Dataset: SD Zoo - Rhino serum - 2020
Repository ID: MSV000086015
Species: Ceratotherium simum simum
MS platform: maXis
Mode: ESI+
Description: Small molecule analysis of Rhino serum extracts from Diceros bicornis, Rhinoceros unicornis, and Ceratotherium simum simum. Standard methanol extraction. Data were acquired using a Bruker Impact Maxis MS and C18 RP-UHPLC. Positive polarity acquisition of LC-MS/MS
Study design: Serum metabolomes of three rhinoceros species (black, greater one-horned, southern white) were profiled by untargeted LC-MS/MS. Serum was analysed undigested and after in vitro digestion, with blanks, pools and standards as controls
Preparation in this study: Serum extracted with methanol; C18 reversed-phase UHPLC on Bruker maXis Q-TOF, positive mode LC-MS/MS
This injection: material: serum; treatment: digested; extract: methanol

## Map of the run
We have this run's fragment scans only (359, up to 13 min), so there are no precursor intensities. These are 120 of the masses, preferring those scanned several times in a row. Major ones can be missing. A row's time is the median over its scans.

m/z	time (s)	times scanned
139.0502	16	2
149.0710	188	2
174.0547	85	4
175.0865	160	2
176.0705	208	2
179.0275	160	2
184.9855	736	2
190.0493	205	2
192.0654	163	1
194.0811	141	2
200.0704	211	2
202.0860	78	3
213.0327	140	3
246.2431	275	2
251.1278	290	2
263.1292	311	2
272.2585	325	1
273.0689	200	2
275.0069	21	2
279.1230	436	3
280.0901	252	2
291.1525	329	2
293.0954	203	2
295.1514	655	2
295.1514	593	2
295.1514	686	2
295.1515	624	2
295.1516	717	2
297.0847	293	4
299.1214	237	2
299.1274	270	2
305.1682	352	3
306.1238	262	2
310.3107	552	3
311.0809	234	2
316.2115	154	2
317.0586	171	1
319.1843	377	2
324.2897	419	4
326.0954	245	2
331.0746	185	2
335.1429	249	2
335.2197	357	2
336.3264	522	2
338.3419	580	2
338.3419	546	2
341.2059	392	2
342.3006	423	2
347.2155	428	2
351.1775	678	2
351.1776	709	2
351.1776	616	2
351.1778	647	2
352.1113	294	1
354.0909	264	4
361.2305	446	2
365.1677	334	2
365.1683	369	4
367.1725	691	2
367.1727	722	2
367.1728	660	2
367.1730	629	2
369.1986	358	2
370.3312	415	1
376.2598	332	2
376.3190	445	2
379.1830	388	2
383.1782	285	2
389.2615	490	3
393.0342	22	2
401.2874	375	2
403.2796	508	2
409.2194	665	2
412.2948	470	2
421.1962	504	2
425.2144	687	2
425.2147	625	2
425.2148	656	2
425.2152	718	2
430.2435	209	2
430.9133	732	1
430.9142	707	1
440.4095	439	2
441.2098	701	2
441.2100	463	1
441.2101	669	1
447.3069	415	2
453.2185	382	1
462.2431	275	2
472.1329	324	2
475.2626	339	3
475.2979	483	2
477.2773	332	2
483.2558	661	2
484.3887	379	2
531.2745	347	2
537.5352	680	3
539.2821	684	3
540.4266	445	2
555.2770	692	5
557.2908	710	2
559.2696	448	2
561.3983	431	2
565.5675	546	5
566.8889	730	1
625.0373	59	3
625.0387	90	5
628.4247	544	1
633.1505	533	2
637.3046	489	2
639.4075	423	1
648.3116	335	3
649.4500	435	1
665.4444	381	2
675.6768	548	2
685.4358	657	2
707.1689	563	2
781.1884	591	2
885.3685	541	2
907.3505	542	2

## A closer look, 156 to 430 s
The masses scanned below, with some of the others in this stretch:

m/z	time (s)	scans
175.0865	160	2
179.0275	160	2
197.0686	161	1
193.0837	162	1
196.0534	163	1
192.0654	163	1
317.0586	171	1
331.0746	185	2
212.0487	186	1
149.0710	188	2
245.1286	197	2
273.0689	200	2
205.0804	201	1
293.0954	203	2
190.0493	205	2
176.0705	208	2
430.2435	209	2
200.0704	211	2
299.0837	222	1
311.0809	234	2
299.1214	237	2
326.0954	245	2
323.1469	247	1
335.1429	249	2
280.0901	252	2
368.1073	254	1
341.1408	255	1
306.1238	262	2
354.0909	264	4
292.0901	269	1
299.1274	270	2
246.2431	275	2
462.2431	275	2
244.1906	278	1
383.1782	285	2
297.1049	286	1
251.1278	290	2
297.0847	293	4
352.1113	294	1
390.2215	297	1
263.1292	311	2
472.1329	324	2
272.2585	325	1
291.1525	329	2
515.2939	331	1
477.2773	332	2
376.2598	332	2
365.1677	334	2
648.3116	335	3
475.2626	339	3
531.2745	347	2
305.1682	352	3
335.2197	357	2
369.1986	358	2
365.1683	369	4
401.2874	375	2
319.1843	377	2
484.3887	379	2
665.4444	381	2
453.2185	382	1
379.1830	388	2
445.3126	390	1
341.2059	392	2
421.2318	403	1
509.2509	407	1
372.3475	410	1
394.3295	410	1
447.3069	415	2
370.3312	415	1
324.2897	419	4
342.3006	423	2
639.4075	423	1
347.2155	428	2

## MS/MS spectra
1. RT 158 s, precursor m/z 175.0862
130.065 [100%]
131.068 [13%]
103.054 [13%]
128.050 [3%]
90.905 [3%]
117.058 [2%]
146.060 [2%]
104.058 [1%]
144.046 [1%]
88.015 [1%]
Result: Likely formula C10H10N2O ([M+H]+, ion C10H11N2O+). Confidence 0.98. Class: Indoles and derivatives.
Annotated peaks:
  130.065 = C9H8N+
  103.054 = C8H7+
Ranked candidates for C10H10N2O [M+H]+:
  32% indole-3-acetamide, NC(=O)Cc1c[nH]c2ccccc12
  7% N-(1H-indol-3-ylmethyl)formamide, O=CNCc1c[nH]c2ccccc12
  61% other

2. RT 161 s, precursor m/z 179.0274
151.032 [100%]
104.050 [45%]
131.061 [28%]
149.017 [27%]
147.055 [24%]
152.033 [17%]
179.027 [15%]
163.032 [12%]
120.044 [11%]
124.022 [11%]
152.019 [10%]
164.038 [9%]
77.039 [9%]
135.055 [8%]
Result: Tentative composition C8H7N2OS+. Confidence 0.59.
Annotated peaks:
  179.027 = C8H7N2OS+ (precursor)
  151.032 = C7H7N2S+
  149.017 = C7H5N2S+
  147.055 = C8H7N2O+
  135.055 = C7H7N2O+
  131.061 = C8H7N2+
  124.022 = C6H6NS+
  120.044 = C7H6NO+
  104.050 = C7H6N+
  77.039 = C6H5+

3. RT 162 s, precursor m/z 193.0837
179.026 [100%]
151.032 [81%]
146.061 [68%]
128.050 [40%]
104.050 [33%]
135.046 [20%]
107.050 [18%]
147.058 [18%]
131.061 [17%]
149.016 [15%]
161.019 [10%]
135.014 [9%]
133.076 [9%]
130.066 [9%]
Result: Low-mass fragments fit 133.076 C8H9N2+, 131.061 C8H7N2+.

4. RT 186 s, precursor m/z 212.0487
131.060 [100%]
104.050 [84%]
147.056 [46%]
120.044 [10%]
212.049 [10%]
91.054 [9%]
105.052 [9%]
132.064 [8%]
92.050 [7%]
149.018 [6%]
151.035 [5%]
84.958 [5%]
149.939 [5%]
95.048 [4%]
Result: Likely formula C8H9N3O2S ([M+H]+, ion C8H10N3O2S+). Confidence 0.96.
Annotated peaks:
  212.049 = C8H10N3O2S+ (precursor)
  147.056 = C8H7N2O+
  131.060 = C8H7N2+
  120.044 = C7H6NO+
  104.050 = C7H6N+
  92.050 = C6H6N+
  91.054 = C7H7+
Ranked candidates for C8H9N3O2S [M+H]+:
  15% Cc1ccc2nc(S(N)(=O)=O)[nH]c2c1 (in silico)
  7% 2-amino-1H-indole-3-sulfonamide, Nc1[nH]c2ccccc2c1S(N)(=O)=O
  5% 4-methyl-1H-benzimidazole-2-sulfonamide, Cc1cccc2[nH]c(S(N)(=O)=O)nc12
  73% other

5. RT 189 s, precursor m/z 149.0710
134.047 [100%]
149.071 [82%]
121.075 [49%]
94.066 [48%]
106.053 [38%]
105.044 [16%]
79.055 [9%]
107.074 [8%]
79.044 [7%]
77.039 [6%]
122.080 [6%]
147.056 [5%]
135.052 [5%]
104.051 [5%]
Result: Likely formula C8H8N2O ([M+H]+, ion C8H9N2O+). Confidence 0.99.
Annotated peaks:
  149.071 = C8H9N2O+ (precursor)
  134.047 = C7H6N2O+•
  121.075 = C7H9N2+
  106.053 = C6H6N2+•
  105.044 = C6H5N2+
  94.066 = C6H8N+
  79.055 = C6H7+
  77.039 = C6H5+
Ranked candidates for C8H8N2O [M+H]+:
  50% 5-methyl-1,3-dihydrobenzimidazol-2-one, Cc1ccc2[nH]c(=O)[nH]c2c1
  9% 4-methyl-1,3-dihydrobenzimidazol-2-one, Cc1cccc2[nH]c(=O)[nH]c12
  41% other

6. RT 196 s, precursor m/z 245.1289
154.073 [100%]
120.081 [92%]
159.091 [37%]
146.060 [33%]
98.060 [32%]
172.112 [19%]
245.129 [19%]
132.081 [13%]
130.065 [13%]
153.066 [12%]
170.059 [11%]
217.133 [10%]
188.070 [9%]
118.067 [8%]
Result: Composition C14H17N2O2+; not identified further. Confidence 1.00. Class: Carboxylic acids and derivatives.
Annotated peaks:
  245.129 = C14H17N2O2+ (precursor)
  217.133 = C13H17N2O+
  172.112 = C12H14N+
  159.091 = C10H11N2+
  154.073 = C7H10N2O2+•
  153.066 = C7H9N2O2+
  146.060 = C9H8NO+
  132.081 = C9H10N+
  130.065 = C9H8N+
  120.081 = C8H10N+
  98.060 = C5H8NO+

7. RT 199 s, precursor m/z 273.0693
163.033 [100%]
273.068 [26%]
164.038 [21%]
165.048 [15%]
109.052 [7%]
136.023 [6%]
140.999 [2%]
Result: Tentative composition C14H13N2O2S+. Confidence 0.59.
Annotated peaks:
  273.068 = C14H13N2O2S+ (precursor)
  163.033 = C8H7N2S+
  136.023 = C7H6NS+

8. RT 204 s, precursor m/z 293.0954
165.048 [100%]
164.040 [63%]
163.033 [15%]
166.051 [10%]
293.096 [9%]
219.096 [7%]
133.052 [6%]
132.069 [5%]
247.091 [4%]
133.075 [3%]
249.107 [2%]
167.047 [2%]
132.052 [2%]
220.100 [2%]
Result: Likely formula C14H16N2O3S ([M+H]+, ion C14H17N2O3S+). Confidence 0.96. Class: Benzimidazoles.
Annotated peaks:
  293.096 = C14H17N2O3S+ (precursor)
  247.091 = C13H15N2OS+
  219.096 = C12H15N2S+
  164.040 = C8H8N2S+•
  163.033 = C8H7N2S+
Ranked candidates for C14H16N2O3S [M+H]+:
  36% Cc1ccc2nc(SCC3CCC(C(=O)O)O3)[nH]c2c1
  64% other

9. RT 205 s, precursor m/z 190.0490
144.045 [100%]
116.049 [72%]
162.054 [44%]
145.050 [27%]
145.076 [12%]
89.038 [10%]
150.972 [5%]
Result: Likely formula C10H7NO3 ([M+H]+, ion C10H8NO3+). Confidence 0.92. Class: Quinolines and derivatives.
Annotated peaks:
  162.054 = C9H8NO2+
  144.045 = C9H6NO+
  116.049 = C8H6N+
  89.038 = C7H5+
Ranked candidates for C10H7NO3 [M+H]+:
  38% Kynurenic acid, O=C(O)c1cc(=O)c2ccccc2[nH]1
  5% 8-hydroxy-2-quinolinecarboxylic acid, O=C(O)c1ccc2cccc(O)c2n1
  57% other

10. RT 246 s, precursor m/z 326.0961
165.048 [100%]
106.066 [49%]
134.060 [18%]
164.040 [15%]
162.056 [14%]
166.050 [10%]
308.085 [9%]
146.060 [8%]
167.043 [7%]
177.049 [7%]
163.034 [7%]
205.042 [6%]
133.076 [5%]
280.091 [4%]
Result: Likely formula C17H15N3O2S ([M+H]+, ion C17H16N3O2S+). Confidence 0.96.
Annotated peaks:
  308.085 = C17H14N3OS+
  280.091 = C16H14N3S+
  205.042 = C10H9N2OS+
  177.049 = C9H9N2S+
  164.040 = C8H8N2S+•
  162.056 = C9H8NO2+
  146.060 = C9H8NO+
  134.060 = C8H8NO+
  133.076 = C8H9N2+
  106.066 = C7H8N+

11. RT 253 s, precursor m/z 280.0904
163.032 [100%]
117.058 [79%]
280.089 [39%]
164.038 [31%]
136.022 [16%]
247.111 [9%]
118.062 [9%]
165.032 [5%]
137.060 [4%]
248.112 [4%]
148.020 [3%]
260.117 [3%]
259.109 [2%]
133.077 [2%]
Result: Likely formula C16H13N3S ([M+H]+, ion C16H14N3S+). Confidence 0.96. Class: Thioethers.
Annotated peaks:
  280.089 = C16H14N3S+ (precursor)
  163.032 = C8H7N2S+
  136.022 = C7H6NS+
  117.058 = C8H7N+•

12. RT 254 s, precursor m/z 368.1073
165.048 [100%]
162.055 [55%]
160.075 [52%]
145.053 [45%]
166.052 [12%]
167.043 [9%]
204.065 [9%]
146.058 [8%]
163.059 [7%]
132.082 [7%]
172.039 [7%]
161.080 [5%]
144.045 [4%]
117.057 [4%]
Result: Level 4: C16H18FN3O4S | [M+H]+.
Annotated peaks:
  204.065 = C11H10NO3+
  160.075 = C10H10NO+

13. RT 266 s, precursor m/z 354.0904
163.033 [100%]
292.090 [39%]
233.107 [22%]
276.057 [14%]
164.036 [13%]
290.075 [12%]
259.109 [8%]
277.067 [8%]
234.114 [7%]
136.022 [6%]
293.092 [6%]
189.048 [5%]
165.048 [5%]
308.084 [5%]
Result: Tentative composition C18H16N3O3S+. Confidence 0.77.
Annotated peaks:
  292.090 = C17H14N3S+
  290.075 = C17H12N3S+
  276.057 = C13H12N2O3S+•
  233.107 = C16H13N2+
  189.048 = C10H9N2S+
  163.033 = C8H7N2S+
  136.022 = C7H6NS+

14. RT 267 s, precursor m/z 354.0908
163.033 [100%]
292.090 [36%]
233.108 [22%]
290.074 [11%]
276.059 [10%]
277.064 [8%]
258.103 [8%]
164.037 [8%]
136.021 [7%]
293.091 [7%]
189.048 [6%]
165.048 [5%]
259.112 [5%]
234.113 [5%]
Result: Tentative composition C18H16N3O3S+. Confidence 0.77.
Annotated peaks:
  292.090 = C17H14N3S+
  290.074 = C17H12N3S+
  277.064 = C13H13N2O3S+
  276.059 = C16H10N3S+
  258.103 = C17H12N3+
  233.108 = C16H13N2+
  189.048 = C10H9N2S+
  163.033 = C8H7N2S+

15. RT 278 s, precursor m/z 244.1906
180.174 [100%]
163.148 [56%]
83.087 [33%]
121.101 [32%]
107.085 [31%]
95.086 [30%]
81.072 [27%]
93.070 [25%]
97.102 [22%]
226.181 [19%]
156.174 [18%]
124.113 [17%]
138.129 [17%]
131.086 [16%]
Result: Losses from the precursor: H2O to 226.181, CH2O2 + H2O to 180.174. Low-mass fragments fit 124.113 C8H14N+, 97.102 C7H13+, 95.086 C7H11+.

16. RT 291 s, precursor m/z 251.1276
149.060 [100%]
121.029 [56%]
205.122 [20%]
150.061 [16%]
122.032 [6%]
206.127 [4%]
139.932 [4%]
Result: Likely formula C14H18O4 ([M+H]+, ion C14H19O4+). Confidence 0.98. Class: Organooxygen compounds.
Annotated peaks:
  205.122 = C13H17O2+
  149.060 = C9H9O2+
  121.029 = C7H5O2+

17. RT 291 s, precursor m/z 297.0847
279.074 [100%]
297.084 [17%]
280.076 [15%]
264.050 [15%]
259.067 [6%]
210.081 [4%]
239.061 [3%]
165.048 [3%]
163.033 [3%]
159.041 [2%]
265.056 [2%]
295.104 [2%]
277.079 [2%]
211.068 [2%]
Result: Neutral formula C14H11F3N2O2 ([M+H]+); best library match Flunixin, SMILES Cc1c(Nc2ncccc2C(=O)O)cccc1C(F)(F)F. Belongs to Benzenoids / Benzene and substituted derivatives.
Annotated peaks:
  297.084 = C14H12F3N2O2+ (precursor)
  279.074 = C14H10F3N2O+
  277.079 = C14H11F2N2O2+
  264.050 = C13H7F3N2O+•

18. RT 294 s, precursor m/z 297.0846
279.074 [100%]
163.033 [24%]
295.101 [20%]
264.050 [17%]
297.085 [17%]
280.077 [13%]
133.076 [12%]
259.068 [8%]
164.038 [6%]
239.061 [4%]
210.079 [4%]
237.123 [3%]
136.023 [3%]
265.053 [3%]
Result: C14H11F3N2O2, seen as [M+H]+; assigned to Flunixin, Cc1c(Nc2ncccc2C(=O)O)cccc1C(F)(F)F. Confidence 0.92. Class: Benzene and substituted derivatives.
Annotated peaks:
  297.085 = C14H12F3N2O2+ (precursor)
  279.074 = C14H10F3N2O+
  264.050 = C13H7F3N2O+•
  259.068 = C14H9F2N2O+
  133.076 = C8H9N2+
Ranked candidates for C14H11F3N2O2 [M+H]+:
  92% Flunixin, Cc1c(Nc2ncccc2C(=O)O)cccc1C(F)(F)F
  8% other

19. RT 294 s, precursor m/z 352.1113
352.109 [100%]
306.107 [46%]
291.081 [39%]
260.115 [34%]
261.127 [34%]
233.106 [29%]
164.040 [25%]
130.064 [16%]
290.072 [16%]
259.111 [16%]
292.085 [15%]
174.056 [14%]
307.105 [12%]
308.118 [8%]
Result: Ranked ion formulas (unconfirmed): C16H19FN3O3S+, score 0.83. If right, neutral C16H18FN3O3S, [M+H]+. Under C16H19FN3O3S+: fragment formulas: 306.107 C15H17FN3OS+, 291.081 C14H15N2O3S+. Losses from the precursor: CH2O2 to 306.107.

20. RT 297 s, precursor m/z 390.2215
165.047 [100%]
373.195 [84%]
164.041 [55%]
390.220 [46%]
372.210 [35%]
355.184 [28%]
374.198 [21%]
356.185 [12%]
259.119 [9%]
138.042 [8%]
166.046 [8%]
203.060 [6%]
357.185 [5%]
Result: Composition C21H32N3O2S+; not identified further. Confidence 0.96.
Annotated peaks:
  390.220 = C21H32N3O2S+ (precursor)
  373.195 = C21H29N2O2S+
  372.210 = C21H30N3OS+
  355.184 = C21H27N2OS+
  164.041 = C8H8N2S+•

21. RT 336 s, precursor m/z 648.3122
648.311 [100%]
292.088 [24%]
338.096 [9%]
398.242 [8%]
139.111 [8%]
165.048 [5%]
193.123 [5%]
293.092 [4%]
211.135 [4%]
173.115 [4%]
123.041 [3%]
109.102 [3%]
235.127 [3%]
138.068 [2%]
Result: Formula only (level 4): C31H40F3N7O5, [M+H]+.
Annotated peaks:
  648.311 = C31H41F3N7O5+ (precursor)
  193.123 = C12H17O2+
  138.068 = C3H9FN3O2+
  109.102 = C8H13+

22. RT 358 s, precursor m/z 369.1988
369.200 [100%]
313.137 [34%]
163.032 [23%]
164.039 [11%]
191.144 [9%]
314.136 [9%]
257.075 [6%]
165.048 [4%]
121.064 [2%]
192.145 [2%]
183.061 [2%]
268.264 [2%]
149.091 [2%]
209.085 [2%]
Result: Likely formula C22H28N2OS ([M+H]+, ion C22H29N2OS+). Confidence 0.71.
Annotated peaks:
  369.200 = C22H29N2OS+ (precursor)
  313.137 = C18H21N2OS+
  257.075 = C14H13N2OS+
  191.144 = C13H19O+
  163.032 = C8H7N2S+
  121.064 = C8H9O+

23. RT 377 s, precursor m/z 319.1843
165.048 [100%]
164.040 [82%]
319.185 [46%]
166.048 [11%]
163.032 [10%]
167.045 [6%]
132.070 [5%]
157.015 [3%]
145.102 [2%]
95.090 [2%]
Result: Ranked ion formulas (unconfirmed): C18H27N2OS+, score 0.13.

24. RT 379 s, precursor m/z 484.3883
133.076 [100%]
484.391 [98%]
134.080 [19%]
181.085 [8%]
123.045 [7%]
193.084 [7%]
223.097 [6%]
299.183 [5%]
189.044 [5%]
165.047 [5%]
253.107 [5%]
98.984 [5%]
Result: Low-mass fragments fit 133.076 C8H9N2+, 123.045 C7H7O2+.

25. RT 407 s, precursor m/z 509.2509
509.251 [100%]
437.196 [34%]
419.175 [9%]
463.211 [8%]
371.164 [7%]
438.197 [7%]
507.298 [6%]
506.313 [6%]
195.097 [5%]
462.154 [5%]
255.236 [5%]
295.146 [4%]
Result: Tentative composition C28H38NaO7+.

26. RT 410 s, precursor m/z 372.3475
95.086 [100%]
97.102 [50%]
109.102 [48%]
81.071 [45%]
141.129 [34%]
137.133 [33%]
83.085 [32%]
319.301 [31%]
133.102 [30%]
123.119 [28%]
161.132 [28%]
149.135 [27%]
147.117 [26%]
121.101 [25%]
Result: Composition C22H46NO3+; not identified further. Confidence 1.00.
Annotated peaks:
  319.301 = C22H39O+
  161.132 = C12H17+
  147.117 = C11H15+
  137.133 = C10H17+
  121.101 = C9H13+
  109.102 = C8H13+
  97.102 = C7H13+
  95.086 = C7H11+
  83.085 = C6H11+
  81.071 = C6H9+

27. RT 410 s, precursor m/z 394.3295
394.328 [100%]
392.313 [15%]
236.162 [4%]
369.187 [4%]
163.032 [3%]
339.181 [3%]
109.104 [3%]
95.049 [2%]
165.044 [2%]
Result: Tentative composition C22H45NNaO3+.

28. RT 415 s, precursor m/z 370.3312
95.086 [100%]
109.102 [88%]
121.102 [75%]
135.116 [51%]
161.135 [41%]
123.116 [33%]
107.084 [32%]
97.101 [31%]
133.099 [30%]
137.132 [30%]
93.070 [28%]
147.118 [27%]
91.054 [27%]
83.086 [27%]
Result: Composition C22H44NO3+; not identified further. Confidence 1.00.
Annotated peaks:
  137.132 = C10H17+
  121.102 = C9H13+
  109.102 = C8H13+
  97.101 = C7H13+
  95.086 = C7H11+
  93.070 = C7H9+
  91.054 = C7H7+
  83.086 = C6H11+

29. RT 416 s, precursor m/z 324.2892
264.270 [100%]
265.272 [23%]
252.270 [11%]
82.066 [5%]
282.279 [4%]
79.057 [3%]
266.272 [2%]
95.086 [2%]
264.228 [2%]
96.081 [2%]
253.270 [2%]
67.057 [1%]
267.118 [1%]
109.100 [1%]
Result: Tentatively the lipid Cer 20:1;O2 (C20H39NO3, [M+H-H2O]+). A better scan would help confirm this. Confidence 0.69.
Annotated peaks:
  264.270 = C18H34N+
  82.066 = C5H8N+

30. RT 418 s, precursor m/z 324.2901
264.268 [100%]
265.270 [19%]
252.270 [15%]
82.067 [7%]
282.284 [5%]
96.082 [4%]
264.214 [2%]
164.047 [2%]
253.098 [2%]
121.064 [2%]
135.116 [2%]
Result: Tentatively the lipid Cer 20:1;O2 (C20H39NO3, [M+H-H2O]+). A better scan would help confirm this. Confidence 0.60.
Annotated peaks:
  264.268 = C18H34N+

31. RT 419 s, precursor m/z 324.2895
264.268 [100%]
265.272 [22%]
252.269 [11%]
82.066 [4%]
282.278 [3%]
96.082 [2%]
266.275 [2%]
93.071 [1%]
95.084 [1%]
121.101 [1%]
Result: Composition C20H38NO2+; not identified further. Confidence 1.00. Class: Sphingolipids.
Annotated peaks:
  264.268 = C18H34N+
  252.269 = C17H34N+

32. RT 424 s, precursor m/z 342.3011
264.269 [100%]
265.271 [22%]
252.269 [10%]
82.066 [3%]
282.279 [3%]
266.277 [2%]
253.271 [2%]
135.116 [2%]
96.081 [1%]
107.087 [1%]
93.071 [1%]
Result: Likely the lipid Cer 20:1;O2 (C20H39NO3, [M+H]+). Confidence 0.78.
Annotated peaks:
  264.269 = C18H34N+
  252.269 = C17H34N+

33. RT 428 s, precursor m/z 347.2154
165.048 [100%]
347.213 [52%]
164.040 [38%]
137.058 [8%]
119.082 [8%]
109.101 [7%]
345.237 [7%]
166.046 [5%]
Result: Low-mass fragments fit 119.082 C4H11N2O2+, 109.101 C8H13+.

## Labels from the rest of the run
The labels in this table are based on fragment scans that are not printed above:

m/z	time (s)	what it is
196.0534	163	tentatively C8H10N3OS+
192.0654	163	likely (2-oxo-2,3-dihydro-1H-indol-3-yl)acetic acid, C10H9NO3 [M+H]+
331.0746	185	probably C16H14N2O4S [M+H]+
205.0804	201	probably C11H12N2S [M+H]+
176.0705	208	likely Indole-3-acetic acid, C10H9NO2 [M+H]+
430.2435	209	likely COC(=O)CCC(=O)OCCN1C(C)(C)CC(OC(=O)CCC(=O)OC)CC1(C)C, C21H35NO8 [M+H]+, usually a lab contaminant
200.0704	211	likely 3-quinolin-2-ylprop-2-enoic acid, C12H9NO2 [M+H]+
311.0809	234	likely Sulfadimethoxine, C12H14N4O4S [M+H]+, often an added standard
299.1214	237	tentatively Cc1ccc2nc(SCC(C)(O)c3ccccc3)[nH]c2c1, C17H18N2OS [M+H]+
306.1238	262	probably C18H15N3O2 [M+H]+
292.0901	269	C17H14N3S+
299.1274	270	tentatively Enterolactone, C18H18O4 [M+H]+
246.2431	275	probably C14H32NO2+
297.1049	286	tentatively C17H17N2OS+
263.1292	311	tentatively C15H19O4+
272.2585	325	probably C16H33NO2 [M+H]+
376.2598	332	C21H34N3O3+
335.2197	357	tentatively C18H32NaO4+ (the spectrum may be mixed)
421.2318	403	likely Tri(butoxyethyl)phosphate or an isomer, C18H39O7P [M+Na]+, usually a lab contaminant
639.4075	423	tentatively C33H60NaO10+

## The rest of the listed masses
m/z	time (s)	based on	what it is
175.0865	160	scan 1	probably C10H10N2O [M+H]+
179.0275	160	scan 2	tentatively C8H7N2OS+
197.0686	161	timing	probably [M+Na]+ of the molecule that gives 175.0865 (C10H10N2O)
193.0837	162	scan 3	unknown
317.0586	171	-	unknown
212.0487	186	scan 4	probably C8H9N3O2S [M+H]+
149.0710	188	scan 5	probably C8H8N2O [M+H]+
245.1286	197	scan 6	C14H17N2O2+
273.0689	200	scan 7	tentatively C14H13N2O2S+
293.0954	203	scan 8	probably C14H16N2O3S [M+H]+
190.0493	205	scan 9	probably C10H7NO3 [M+H]+
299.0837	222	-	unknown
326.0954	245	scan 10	probably C17H15N3O2S [M+H]+
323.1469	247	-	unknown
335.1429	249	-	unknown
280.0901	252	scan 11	probably C16H13N3S [M+H]+
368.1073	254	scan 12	probably C16H18FN3O4S [M+H]+
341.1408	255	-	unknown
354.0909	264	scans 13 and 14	tentatively C18H16N3O3S+
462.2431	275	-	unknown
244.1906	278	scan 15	unknown
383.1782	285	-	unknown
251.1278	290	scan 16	probably C14H18O4 [M+H]+
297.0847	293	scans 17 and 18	putatively Flunixin, C14H11F3N2O2 [M+H]+
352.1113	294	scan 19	unknown
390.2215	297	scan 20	C21H32N3O2S+
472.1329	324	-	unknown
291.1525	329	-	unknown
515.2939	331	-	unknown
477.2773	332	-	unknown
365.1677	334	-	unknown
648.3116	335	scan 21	probably C31H40F3N7O5 [M+H]+
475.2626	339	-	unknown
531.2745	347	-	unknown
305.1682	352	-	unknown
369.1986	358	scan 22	probably C22H28N2OS [M+H]+
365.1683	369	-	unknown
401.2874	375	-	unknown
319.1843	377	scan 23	unknown
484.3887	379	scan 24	unknown
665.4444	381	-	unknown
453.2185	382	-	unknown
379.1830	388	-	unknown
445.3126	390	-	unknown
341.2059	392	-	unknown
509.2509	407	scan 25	tentatively C28H38NaO7+
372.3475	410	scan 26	C22H46NO3+
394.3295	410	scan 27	tentatively C22H45NNaO3+
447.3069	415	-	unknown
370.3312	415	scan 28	C22H44NO3+
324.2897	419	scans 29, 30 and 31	tentatively Cer 20:1;O2, C20H39NO3 [M+H-H2O]+
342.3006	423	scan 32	likely Cer 20:1;O2, C20H39NO3 [M+H]+
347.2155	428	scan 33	unknown

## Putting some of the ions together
- At 160 s, 2 masses probably come from one molecule, C10H10N2O: 175.0865 [M+H]+ and 197.0686 [M+Na]+.